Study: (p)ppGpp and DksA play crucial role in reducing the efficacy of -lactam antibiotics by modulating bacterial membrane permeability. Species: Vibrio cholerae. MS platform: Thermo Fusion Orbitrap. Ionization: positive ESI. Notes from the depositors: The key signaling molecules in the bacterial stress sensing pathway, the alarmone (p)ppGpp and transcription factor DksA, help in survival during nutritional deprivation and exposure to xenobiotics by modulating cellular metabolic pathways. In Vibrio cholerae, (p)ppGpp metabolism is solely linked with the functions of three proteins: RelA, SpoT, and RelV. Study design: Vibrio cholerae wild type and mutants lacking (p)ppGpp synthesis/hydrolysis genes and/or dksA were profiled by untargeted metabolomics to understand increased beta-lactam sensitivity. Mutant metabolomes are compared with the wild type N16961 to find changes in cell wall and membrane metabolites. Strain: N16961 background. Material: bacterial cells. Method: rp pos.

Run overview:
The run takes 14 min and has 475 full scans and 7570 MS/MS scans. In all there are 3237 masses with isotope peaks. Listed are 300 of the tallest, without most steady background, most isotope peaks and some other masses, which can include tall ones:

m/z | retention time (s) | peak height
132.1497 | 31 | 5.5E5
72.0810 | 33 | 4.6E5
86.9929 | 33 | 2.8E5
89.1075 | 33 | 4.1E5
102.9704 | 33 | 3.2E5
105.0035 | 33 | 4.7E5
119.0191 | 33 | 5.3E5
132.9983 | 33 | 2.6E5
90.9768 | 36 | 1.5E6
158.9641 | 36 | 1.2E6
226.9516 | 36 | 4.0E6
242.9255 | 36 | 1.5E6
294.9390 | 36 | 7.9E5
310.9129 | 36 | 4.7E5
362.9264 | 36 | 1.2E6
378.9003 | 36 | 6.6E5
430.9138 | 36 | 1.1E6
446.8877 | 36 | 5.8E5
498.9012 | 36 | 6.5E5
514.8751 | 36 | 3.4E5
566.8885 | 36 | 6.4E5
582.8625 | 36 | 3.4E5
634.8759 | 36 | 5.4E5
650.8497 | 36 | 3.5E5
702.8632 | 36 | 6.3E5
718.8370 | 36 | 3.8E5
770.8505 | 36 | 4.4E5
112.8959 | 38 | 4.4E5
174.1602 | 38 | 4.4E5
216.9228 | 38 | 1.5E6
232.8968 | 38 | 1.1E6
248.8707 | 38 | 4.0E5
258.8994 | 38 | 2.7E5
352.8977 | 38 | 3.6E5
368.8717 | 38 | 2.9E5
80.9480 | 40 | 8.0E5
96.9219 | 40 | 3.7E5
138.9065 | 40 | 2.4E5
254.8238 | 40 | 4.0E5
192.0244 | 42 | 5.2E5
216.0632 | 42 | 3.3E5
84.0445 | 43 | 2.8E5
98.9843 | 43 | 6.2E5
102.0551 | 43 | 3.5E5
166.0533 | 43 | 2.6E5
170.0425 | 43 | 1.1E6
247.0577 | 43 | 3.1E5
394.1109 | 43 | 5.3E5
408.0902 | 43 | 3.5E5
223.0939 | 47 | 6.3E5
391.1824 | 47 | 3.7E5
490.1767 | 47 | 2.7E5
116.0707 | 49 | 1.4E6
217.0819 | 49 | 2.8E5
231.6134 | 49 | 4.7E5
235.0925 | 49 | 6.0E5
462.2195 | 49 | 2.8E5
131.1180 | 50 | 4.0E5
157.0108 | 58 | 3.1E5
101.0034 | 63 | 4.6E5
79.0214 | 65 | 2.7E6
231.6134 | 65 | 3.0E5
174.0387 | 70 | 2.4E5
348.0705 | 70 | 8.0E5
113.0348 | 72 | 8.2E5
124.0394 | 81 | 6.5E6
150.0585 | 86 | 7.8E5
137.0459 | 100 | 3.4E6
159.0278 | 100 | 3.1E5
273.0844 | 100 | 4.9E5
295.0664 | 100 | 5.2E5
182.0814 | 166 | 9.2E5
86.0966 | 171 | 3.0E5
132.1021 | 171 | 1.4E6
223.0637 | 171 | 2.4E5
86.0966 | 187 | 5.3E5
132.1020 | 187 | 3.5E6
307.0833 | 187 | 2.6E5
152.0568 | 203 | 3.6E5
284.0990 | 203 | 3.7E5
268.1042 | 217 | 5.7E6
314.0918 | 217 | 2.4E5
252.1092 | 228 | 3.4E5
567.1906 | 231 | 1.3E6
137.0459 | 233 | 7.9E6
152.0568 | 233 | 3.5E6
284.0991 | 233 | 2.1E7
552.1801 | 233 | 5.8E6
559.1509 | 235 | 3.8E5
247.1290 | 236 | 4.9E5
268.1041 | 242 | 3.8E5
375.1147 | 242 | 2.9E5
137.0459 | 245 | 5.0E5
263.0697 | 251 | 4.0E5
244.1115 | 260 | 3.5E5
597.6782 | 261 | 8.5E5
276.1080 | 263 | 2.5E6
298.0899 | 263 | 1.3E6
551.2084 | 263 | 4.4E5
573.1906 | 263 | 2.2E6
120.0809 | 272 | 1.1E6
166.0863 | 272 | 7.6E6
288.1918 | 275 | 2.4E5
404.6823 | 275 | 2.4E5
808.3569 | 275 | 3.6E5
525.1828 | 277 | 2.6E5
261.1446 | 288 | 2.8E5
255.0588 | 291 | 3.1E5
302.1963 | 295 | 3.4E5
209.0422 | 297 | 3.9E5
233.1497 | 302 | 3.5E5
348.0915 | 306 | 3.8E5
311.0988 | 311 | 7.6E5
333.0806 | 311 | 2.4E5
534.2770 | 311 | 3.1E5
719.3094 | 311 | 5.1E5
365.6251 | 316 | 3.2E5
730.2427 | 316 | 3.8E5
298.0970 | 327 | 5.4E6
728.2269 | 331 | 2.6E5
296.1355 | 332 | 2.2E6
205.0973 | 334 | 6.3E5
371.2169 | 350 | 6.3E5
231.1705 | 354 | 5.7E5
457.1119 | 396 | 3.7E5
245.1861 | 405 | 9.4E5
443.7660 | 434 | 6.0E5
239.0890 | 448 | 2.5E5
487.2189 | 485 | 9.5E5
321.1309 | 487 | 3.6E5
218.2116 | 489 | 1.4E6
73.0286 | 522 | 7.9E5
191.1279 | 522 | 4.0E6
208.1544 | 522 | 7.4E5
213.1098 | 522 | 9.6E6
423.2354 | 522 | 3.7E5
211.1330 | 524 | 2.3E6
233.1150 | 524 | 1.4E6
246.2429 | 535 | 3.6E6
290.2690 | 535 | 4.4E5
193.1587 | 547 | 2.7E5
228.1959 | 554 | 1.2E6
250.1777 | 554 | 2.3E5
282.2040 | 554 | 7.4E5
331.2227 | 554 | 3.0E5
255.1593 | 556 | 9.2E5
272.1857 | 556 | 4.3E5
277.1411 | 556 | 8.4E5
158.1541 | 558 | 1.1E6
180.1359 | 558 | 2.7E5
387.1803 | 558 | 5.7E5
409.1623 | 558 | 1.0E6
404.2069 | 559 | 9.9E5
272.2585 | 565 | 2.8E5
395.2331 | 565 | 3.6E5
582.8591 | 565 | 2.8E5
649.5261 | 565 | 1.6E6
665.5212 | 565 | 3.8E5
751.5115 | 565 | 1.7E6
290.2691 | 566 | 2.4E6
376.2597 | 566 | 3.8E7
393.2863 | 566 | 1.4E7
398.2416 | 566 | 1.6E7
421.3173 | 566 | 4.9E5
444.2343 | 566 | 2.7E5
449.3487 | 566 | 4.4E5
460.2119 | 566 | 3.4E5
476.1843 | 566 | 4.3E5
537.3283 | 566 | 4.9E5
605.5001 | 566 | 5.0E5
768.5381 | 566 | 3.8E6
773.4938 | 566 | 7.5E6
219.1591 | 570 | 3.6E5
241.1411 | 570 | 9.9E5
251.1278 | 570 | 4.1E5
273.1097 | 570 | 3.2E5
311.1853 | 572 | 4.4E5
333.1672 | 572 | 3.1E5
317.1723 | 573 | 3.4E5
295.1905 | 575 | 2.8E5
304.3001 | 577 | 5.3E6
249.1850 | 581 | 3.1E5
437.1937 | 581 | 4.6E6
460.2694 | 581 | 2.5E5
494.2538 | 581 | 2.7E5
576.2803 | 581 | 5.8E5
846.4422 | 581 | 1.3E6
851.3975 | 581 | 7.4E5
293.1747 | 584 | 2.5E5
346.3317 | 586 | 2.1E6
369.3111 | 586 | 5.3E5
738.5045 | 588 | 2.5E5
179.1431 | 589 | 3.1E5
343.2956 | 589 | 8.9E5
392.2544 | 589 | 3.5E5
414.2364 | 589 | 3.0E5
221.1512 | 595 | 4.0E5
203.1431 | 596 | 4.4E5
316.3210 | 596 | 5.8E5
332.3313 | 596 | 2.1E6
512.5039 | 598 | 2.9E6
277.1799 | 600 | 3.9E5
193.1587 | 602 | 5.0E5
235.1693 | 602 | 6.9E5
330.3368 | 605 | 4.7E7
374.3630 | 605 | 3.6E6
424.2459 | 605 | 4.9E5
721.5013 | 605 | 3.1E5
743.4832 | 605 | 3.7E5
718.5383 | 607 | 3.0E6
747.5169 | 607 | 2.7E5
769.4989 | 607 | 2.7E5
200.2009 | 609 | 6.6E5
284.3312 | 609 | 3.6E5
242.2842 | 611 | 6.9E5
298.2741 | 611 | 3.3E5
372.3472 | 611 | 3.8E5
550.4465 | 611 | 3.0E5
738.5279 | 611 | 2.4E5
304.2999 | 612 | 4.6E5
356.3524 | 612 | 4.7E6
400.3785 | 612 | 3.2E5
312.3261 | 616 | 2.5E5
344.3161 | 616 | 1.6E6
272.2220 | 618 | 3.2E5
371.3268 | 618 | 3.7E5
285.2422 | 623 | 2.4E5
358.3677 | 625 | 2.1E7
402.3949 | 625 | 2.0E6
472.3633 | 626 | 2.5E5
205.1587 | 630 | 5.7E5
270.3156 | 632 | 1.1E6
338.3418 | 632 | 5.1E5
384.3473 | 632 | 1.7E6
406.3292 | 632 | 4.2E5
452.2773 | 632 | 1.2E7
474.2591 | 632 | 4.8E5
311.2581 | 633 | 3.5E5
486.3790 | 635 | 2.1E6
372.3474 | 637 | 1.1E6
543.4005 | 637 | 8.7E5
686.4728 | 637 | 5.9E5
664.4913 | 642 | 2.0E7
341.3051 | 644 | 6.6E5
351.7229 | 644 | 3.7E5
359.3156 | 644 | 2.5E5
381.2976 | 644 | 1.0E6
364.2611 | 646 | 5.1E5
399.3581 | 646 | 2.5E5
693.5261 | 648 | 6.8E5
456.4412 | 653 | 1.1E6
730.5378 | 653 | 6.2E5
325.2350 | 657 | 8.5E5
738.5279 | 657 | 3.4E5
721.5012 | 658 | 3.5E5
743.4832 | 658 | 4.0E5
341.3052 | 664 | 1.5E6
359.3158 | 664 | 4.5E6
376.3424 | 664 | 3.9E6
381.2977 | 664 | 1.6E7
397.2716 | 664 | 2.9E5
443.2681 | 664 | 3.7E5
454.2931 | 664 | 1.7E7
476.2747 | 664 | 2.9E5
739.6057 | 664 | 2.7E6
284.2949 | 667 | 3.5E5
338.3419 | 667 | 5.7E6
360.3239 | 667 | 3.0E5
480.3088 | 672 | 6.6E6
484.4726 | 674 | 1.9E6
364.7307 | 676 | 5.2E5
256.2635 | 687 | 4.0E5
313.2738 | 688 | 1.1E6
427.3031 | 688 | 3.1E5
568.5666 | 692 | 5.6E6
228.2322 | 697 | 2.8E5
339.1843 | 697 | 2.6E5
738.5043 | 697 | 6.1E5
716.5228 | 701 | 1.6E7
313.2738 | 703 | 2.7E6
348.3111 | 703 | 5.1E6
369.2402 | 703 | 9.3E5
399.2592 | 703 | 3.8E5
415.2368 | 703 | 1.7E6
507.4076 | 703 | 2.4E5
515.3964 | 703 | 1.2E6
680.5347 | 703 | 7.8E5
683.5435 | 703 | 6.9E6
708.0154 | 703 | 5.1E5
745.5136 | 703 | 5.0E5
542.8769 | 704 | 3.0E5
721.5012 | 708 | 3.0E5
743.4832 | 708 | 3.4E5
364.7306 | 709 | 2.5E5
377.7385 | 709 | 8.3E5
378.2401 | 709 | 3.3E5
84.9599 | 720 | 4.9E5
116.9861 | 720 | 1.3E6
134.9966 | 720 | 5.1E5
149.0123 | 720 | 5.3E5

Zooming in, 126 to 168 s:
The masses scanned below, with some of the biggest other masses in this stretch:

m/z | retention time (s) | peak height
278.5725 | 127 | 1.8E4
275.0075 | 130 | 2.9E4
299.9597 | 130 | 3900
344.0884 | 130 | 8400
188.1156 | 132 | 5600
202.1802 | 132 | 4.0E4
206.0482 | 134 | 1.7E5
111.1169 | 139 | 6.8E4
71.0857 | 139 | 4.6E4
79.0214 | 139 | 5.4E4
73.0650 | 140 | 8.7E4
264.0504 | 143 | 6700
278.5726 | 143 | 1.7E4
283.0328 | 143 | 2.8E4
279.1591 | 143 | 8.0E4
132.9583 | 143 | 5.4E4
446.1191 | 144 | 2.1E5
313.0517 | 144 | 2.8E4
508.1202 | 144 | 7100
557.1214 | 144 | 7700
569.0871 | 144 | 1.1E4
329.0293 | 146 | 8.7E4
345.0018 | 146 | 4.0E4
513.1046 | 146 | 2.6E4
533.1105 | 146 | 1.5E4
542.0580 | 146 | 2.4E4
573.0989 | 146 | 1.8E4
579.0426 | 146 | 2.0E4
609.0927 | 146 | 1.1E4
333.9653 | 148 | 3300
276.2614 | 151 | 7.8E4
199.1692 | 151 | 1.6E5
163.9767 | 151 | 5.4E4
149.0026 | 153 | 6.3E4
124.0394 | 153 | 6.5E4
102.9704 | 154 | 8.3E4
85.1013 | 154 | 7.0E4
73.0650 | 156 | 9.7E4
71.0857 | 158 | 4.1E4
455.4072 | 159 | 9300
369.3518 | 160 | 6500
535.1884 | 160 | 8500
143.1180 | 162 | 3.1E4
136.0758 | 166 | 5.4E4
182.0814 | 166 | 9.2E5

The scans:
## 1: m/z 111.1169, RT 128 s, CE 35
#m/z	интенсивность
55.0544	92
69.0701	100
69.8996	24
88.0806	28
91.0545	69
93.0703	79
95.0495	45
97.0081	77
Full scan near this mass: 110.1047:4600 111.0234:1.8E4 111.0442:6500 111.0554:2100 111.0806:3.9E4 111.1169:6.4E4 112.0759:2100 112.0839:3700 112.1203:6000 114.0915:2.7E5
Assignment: The ion is C8H15+. The spectrum may be mixed.

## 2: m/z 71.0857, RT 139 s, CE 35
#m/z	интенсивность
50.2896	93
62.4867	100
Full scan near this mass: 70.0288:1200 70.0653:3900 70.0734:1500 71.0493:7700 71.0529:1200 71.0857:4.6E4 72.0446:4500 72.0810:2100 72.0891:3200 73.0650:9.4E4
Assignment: The ion is C5H11+. Possibly formed in the source. Much of the strong signal is not assigned to this ion.

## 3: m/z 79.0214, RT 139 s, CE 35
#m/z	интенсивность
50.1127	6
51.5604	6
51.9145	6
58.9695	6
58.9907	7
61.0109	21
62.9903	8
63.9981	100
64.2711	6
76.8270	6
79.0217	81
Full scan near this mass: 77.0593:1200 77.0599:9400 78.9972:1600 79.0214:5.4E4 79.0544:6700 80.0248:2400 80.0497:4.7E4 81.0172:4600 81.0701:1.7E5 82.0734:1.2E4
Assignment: Likely Dimethyl sulfoxide, C[S+](C)[O-] or a close isomer (C2H6OS, [M+H]+). Confidence 0.87. Class: Sulfoxides.
Structure candidates for C2H6OS [M+H]+, most likely first:
- Dimethyl sulfoxide, C[S+](C)[O-] (44%)
- 2-Mercaptoethanol, OCCS (4%)
- none of these (52%)
Fragment ions:
- 61.0109 C2H5S+ (H2O lost)
- 62.9903 CH3OS+ (CH4 lost)
- 79.0217 C2H7OS+ (precursor)

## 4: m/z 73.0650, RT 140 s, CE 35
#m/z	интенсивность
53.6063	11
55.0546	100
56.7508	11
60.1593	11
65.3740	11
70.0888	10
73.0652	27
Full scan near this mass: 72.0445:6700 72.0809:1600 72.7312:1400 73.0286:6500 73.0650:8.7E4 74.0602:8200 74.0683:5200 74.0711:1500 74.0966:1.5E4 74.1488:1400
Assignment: The ion is C4H9O+. Confidence 0.99.
Structure candidates for C4H8O [M+H]+, most likely first:
- 2-methylpropanal, CC(C)C=O (14%)
- Butanone, CCC(C)=O (8%)
- none of these (78%)
Fragment ions:
- 55.0546 C4H7+ (H2O lost)
- 73.0652 C4H9O+ (precursor)

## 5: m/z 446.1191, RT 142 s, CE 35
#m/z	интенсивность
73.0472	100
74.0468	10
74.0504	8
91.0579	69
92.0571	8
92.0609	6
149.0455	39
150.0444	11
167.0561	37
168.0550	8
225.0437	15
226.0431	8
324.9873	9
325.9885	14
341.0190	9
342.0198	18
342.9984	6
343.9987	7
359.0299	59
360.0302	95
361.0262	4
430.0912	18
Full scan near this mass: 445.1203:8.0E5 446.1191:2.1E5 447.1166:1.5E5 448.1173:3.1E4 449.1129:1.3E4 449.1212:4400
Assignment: Reads as siloxane background ion. Confidence 0.95.

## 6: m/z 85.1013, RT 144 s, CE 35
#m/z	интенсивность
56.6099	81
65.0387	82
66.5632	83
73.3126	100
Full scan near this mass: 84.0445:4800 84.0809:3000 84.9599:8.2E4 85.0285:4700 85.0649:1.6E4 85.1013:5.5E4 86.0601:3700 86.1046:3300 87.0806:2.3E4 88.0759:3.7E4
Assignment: Ion formula probably C6H13+. A better scan would help confirm this. Much of the strong signal is not assigned to this ion. The spectrum may be mixed.

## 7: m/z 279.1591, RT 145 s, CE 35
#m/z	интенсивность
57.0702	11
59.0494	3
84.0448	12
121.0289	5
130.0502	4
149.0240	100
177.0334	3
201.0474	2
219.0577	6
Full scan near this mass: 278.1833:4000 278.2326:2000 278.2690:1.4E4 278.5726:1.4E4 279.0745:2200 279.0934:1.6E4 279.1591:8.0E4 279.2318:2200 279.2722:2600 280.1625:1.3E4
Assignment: Likely Dibutyl phthalate, CCCCOC(=O)c1ccccc1C(=O)OCCCC or a close isomer (C16H22O4, [M+H]+). Confidence 0.80. Class: Benzene and substituted derivatives.
Fragment ions:
- 57.0702 C4H9+
- 121.0289 C7H5O2+ (C9H18O2 lost)
- 149.0240 C8H5O3+ (C8H18O lost)

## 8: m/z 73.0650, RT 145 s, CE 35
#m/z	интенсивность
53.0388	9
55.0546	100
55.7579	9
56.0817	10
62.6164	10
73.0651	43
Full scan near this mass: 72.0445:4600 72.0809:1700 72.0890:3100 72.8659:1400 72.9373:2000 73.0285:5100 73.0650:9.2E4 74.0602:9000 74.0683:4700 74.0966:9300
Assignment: The ion is C4H9O+. Confidence 1.00.
Structure candidates for C4H8O [M+H]+, most likely first:
- Butanone, CCC(C)=O (33%)
- 2-methylpropanal, CC(C)C=O (18%)
- Butanal, CCCC=O (7%)
- none of these (42%)
Fragment ions:
- 55.0546 C4H7+ (H2O lost)
- 73.0651 C4H9O+ (precursor)

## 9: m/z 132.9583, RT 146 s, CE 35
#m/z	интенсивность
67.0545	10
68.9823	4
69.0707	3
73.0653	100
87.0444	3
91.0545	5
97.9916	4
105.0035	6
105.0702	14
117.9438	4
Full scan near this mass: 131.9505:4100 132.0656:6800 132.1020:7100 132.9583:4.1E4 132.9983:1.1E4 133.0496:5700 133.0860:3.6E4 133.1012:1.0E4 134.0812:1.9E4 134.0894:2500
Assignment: Unknown. The spectrum may be mixed.

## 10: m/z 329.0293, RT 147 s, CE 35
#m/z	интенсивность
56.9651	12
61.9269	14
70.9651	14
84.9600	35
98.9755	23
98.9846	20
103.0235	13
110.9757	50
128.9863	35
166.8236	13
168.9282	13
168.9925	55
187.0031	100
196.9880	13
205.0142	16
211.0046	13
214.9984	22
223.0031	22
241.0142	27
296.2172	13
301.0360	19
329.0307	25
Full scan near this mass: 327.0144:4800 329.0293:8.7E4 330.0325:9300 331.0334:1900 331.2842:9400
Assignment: Probably not a sample metabolite as such: calcium adduct ion, CaC10H13N2O8+. A better scan would help confirm this. Confidence 0.74.

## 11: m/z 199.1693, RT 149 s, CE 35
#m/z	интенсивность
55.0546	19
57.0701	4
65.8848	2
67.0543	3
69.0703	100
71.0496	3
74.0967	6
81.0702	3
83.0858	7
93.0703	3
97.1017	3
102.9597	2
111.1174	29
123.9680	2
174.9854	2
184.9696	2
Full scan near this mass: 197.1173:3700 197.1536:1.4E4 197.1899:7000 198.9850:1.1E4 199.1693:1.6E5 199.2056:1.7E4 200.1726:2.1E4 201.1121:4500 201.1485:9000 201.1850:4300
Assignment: C12H23O2+; most likely C12H22O2 as [M+H]+. No structure assigned. Confidence 0.87.
Fragment ions:
- 55.0546 C4H7+ (C8H16O2 lost)
- 57.0701 C4H9+ (C8H14O2 lost)
- 69.0703 C5H9+ (C7H14O2 lost)
- 83.0858 C6H11+ (C6H12O2 lost)
- 111.1174 C8H15+ (C4H8O2 lost)

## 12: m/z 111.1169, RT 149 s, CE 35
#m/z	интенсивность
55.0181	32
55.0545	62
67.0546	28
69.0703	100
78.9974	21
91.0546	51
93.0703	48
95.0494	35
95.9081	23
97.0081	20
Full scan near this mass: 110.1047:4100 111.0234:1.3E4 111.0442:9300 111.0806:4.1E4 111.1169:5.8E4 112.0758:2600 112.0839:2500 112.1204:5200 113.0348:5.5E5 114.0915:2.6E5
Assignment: The ion is C8H15+. The spectrum may be mixed.

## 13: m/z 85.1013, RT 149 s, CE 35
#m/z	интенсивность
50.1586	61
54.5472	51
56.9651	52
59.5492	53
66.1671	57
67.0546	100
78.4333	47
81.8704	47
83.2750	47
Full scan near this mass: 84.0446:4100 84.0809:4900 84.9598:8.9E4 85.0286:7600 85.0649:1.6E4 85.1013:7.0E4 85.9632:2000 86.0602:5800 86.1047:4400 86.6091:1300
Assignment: Ion formula probably C6H13+. Much of the strong signal is not assigned to this ion. The spectrum may be mixed.

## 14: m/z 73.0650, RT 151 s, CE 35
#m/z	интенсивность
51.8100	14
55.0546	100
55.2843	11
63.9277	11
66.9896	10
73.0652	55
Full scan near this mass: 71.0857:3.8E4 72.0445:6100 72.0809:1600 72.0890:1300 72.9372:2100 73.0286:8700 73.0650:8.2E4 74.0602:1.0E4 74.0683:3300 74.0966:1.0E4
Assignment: The ion is C4H9O+. Confidence 1.00.
Structure candidates for C4H8O [M+H]+, most likely first:
- 2-methylpropanal, CC(C)C=O (37%)
- Butanone, CCC(C)=O (14%)
- Butanal, CCCC=O (9%)
- none of these (40%)
Fragment ions:
- 55.0546 C4H7+ (H2O lost)
- 73.0652 C4H9O+ (precursor)

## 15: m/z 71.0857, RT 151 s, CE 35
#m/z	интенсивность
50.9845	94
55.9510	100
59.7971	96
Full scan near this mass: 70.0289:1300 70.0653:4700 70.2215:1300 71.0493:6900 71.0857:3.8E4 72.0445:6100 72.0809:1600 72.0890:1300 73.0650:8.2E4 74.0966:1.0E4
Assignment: Ion formula probably C5H11+. Possibly formed in the source. Much of the strong signal is not assigned to this ion.

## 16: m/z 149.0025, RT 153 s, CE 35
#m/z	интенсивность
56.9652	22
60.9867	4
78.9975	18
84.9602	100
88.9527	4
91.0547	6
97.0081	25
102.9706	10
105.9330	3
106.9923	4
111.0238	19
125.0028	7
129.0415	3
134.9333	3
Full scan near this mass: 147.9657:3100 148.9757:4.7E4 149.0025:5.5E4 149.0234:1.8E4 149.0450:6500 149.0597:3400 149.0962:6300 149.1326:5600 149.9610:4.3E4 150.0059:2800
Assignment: Probably not a sample metabolite as such: calcium adduct ion, CaC5H5N2O+. Confidence 0.70. The spectrum may be mixed.

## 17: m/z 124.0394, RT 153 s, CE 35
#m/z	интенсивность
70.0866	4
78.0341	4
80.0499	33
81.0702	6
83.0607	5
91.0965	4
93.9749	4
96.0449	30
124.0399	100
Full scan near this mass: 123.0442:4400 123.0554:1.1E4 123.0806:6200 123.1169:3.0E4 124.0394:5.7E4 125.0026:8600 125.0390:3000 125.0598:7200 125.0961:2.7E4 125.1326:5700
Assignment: [M+H]+ of C6H5NO2, probably nicotinic acid, O=C(O)c1cccnc1. Confidence 0.73. Class: Pyridines and derivatives.
Structure candidates for C6H5NO2 [M+H]+, most likely first:
- nicotinic acid, O=C(O)c1cccnc1 (73%)
- Isonicotinic acid, O=C(O)c1ccncc1 (7%)
- 1,4-dihydrofuro[3,4-b]pyrrol-6-one, O=C1OCc2cc[nH]c21 (3%)
- none of these (17%)
Fragment ions:
- 78.0341 C5H4N+ (CH2O2 lost)
- 80.0499 C5H6N+ (CO2 lost)
- 96.0449 C5H6NO+ (CO lost)
- 124.0399 C6H6NO2+ (precursor)

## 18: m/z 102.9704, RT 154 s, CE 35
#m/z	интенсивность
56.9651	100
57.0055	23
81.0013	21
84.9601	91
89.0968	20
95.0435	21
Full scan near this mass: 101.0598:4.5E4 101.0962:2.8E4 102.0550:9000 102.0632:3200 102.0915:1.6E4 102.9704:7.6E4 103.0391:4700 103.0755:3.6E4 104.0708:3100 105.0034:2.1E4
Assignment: Reads as inorganic or metal-containing ion. A better scan would help confirm this. Confidence 0.78.

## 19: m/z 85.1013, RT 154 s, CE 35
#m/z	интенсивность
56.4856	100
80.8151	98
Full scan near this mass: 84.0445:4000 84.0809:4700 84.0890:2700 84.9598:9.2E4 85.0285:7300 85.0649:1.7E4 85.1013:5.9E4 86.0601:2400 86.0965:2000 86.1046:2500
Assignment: Ion formula probably C6H13+. A better scan would help confirm this. Much of the strong signal is not assigned to this ion. The spectrum may be mixed.

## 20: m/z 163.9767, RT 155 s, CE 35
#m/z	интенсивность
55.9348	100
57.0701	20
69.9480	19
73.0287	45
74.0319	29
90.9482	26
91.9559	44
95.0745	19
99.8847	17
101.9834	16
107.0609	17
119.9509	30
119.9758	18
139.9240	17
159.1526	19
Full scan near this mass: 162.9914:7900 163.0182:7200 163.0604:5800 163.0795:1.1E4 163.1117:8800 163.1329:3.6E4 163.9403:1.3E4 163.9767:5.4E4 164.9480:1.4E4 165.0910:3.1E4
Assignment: Reads as inorganic or metal-containing ion. Confidence 0.80.

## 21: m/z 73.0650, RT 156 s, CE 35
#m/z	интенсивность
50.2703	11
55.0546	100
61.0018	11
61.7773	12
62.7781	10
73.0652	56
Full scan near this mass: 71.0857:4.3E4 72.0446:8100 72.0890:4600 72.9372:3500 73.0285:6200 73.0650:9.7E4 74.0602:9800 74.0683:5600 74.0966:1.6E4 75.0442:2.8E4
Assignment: The ion is C4H9O+. A better scan would help confirm this. Confidence 0.97.
Structure candidates for C4H8O [M+H]+, most likely first:
- 2-methylpropanal, CC(C)C=O (13%)
- Butanone, CCC(C)=O (7%)
- Butanal, CCCC=O (3%)
- none of these (77%)
Fragment ions:
- 55.0546 C4H7+ (H2O lost)
- 73.0652 C4H9O+ (precursor)

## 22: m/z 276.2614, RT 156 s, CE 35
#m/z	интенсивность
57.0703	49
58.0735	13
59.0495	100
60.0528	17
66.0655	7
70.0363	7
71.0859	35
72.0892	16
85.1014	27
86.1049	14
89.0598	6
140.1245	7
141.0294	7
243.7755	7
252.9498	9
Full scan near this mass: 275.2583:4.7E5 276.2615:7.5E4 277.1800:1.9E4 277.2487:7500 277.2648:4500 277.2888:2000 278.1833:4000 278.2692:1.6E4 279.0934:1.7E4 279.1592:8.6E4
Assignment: C16H35O3+; most likely C16H34O3 as [M+H]+. No structure assigned. The selected precursor is its M+1 isotope peak. Confidence 0.92.

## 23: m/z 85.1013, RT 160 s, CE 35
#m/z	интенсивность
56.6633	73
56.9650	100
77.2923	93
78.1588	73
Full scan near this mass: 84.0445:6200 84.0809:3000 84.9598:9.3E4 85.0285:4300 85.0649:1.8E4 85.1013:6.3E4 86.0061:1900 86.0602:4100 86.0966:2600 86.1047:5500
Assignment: Ion formula probably C6H13+. A better scan would help confirm this. Much of the strong signal is not assigned to this ion. The spectrum may be mixed.

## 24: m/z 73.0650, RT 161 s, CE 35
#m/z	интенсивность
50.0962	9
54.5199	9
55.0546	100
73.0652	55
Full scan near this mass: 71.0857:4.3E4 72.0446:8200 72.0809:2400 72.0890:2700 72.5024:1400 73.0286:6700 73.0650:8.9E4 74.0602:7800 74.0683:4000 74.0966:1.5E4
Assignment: The ion is C4H9O+. A better scan would help confirm this. Confidence 0.98.
Structure candidates for C4H8O [M+H]+, most likely first:
- 2-methylpropanal, CC(C)C=O (33%)
- Butanone, CCC(C)=O (12%)
- Butanal, CCCC=O (9%)
- none of these (46%)
Fragment ions:
- 55.0546 C4H7+ (H2O lost)
- 73.0652 C4H9O+ (precursor)

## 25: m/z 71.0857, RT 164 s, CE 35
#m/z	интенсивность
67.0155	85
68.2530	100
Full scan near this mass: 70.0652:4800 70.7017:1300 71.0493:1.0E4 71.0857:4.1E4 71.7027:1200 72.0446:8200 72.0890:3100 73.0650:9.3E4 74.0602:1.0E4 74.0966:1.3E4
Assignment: Ion formula probably C5H11+. Possibly formed in the source. Much of the strong signal is not assigned to this ion.

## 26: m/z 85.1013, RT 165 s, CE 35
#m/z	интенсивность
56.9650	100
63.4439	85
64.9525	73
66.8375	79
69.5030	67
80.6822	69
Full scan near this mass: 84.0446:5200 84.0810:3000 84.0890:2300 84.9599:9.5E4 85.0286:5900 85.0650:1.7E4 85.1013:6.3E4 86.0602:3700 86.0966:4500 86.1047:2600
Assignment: Ion formula probably C6H13+. A better scan would help confirm this. Much of the strong signal is not assigned to this ion. The spectrum may be mixed.

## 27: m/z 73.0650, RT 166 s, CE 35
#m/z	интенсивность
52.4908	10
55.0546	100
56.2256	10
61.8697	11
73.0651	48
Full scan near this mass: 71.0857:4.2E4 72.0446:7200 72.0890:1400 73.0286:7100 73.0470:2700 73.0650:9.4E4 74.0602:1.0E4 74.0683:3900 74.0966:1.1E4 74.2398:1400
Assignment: The ion is C4H9O+. A better scan would help confirm this. Confidence 0.98.
Structure candidates for C4H8O [M+H]+, most likely first:
- 2-methylpropanal, CC(C)C=O (30%)
- Butanone, CCC(C)=O (10%)
- Butanal, CCCC=O (7%)
- none of these (53%)
Fragment ions:
- 55.0546 C4H7+ (H2O lost)
- 73.0651 C4H9O+ (precursor)

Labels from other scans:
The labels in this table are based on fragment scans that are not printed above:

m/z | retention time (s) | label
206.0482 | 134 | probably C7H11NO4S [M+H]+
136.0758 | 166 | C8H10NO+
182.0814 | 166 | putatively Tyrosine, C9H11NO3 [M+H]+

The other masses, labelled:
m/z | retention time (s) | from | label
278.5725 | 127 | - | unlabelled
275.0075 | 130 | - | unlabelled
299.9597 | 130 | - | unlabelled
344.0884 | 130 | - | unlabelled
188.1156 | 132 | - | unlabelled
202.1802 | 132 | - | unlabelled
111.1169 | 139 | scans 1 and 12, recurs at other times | probably C8H15+ (the spectrum may be mixed) (perhaps background, or a peak's tail)
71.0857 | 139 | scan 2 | probably C5H11+ (the spectrum may be mixed)
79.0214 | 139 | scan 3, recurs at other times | likely Dimethyl sulfoxide or an isomer, C2H6OS [M+H]+, usually a lab contaminant (perhaps background, or a peak's tail)
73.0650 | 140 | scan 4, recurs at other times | C4H9O+ (perhaps background, or a peak's tail)
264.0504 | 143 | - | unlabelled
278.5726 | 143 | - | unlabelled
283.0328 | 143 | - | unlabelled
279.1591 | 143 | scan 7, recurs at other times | likely Dibutyl phthalate or an isomer, C16H22O4 [M+H]+, usually a lab contaminant (perhaps background, or a peak's tail)
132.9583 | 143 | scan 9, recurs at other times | unlabelled (perhaps background, or a peak's tail)
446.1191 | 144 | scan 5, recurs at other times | probably a siloxane background ion (perhaps background, or a peak's tail)
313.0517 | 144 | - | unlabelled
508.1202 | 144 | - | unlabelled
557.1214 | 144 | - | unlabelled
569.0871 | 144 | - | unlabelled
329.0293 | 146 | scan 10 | probably a calcium adduct ion
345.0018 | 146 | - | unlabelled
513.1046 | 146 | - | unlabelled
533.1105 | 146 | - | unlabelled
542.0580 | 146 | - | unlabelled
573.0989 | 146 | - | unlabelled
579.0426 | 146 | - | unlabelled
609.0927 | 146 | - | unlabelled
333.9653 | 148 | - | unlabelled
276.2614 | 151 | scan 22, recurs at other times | perhaps an isotope peak of C16H35O3+ (perhaps background, or a peak's tail)
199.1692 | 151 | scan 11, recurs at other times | probably C12H22O2 [M+H]+ (perhaps background, or a peak's tail)
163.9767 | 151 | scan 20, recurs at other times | probably an inorganic or metal-containing ion (perhaps background, or a peak's tail)
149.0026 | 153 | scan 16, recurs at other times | probably a calcium adduct ion (perhaps background, or a peak's tail)
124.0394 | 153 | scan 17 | likely nicotinic acid, C6H5NO2 [M+H]+
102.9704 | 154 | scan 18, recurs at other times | probably an inorganic or metal-containing ion (perhaps background, or a peak's tail)
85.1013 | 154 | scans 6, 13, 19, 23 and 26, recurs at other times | tentatively C6H13+ (the spectrum may be mixed) (perhaps background, or a peak's tail)
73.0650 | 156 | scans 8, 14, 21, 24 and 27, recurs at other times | C4H9O+ (perhaps background, or a peak's tail)
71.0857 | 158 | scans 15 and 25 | tentatively C5H11+ (the spectrum may be mixed)
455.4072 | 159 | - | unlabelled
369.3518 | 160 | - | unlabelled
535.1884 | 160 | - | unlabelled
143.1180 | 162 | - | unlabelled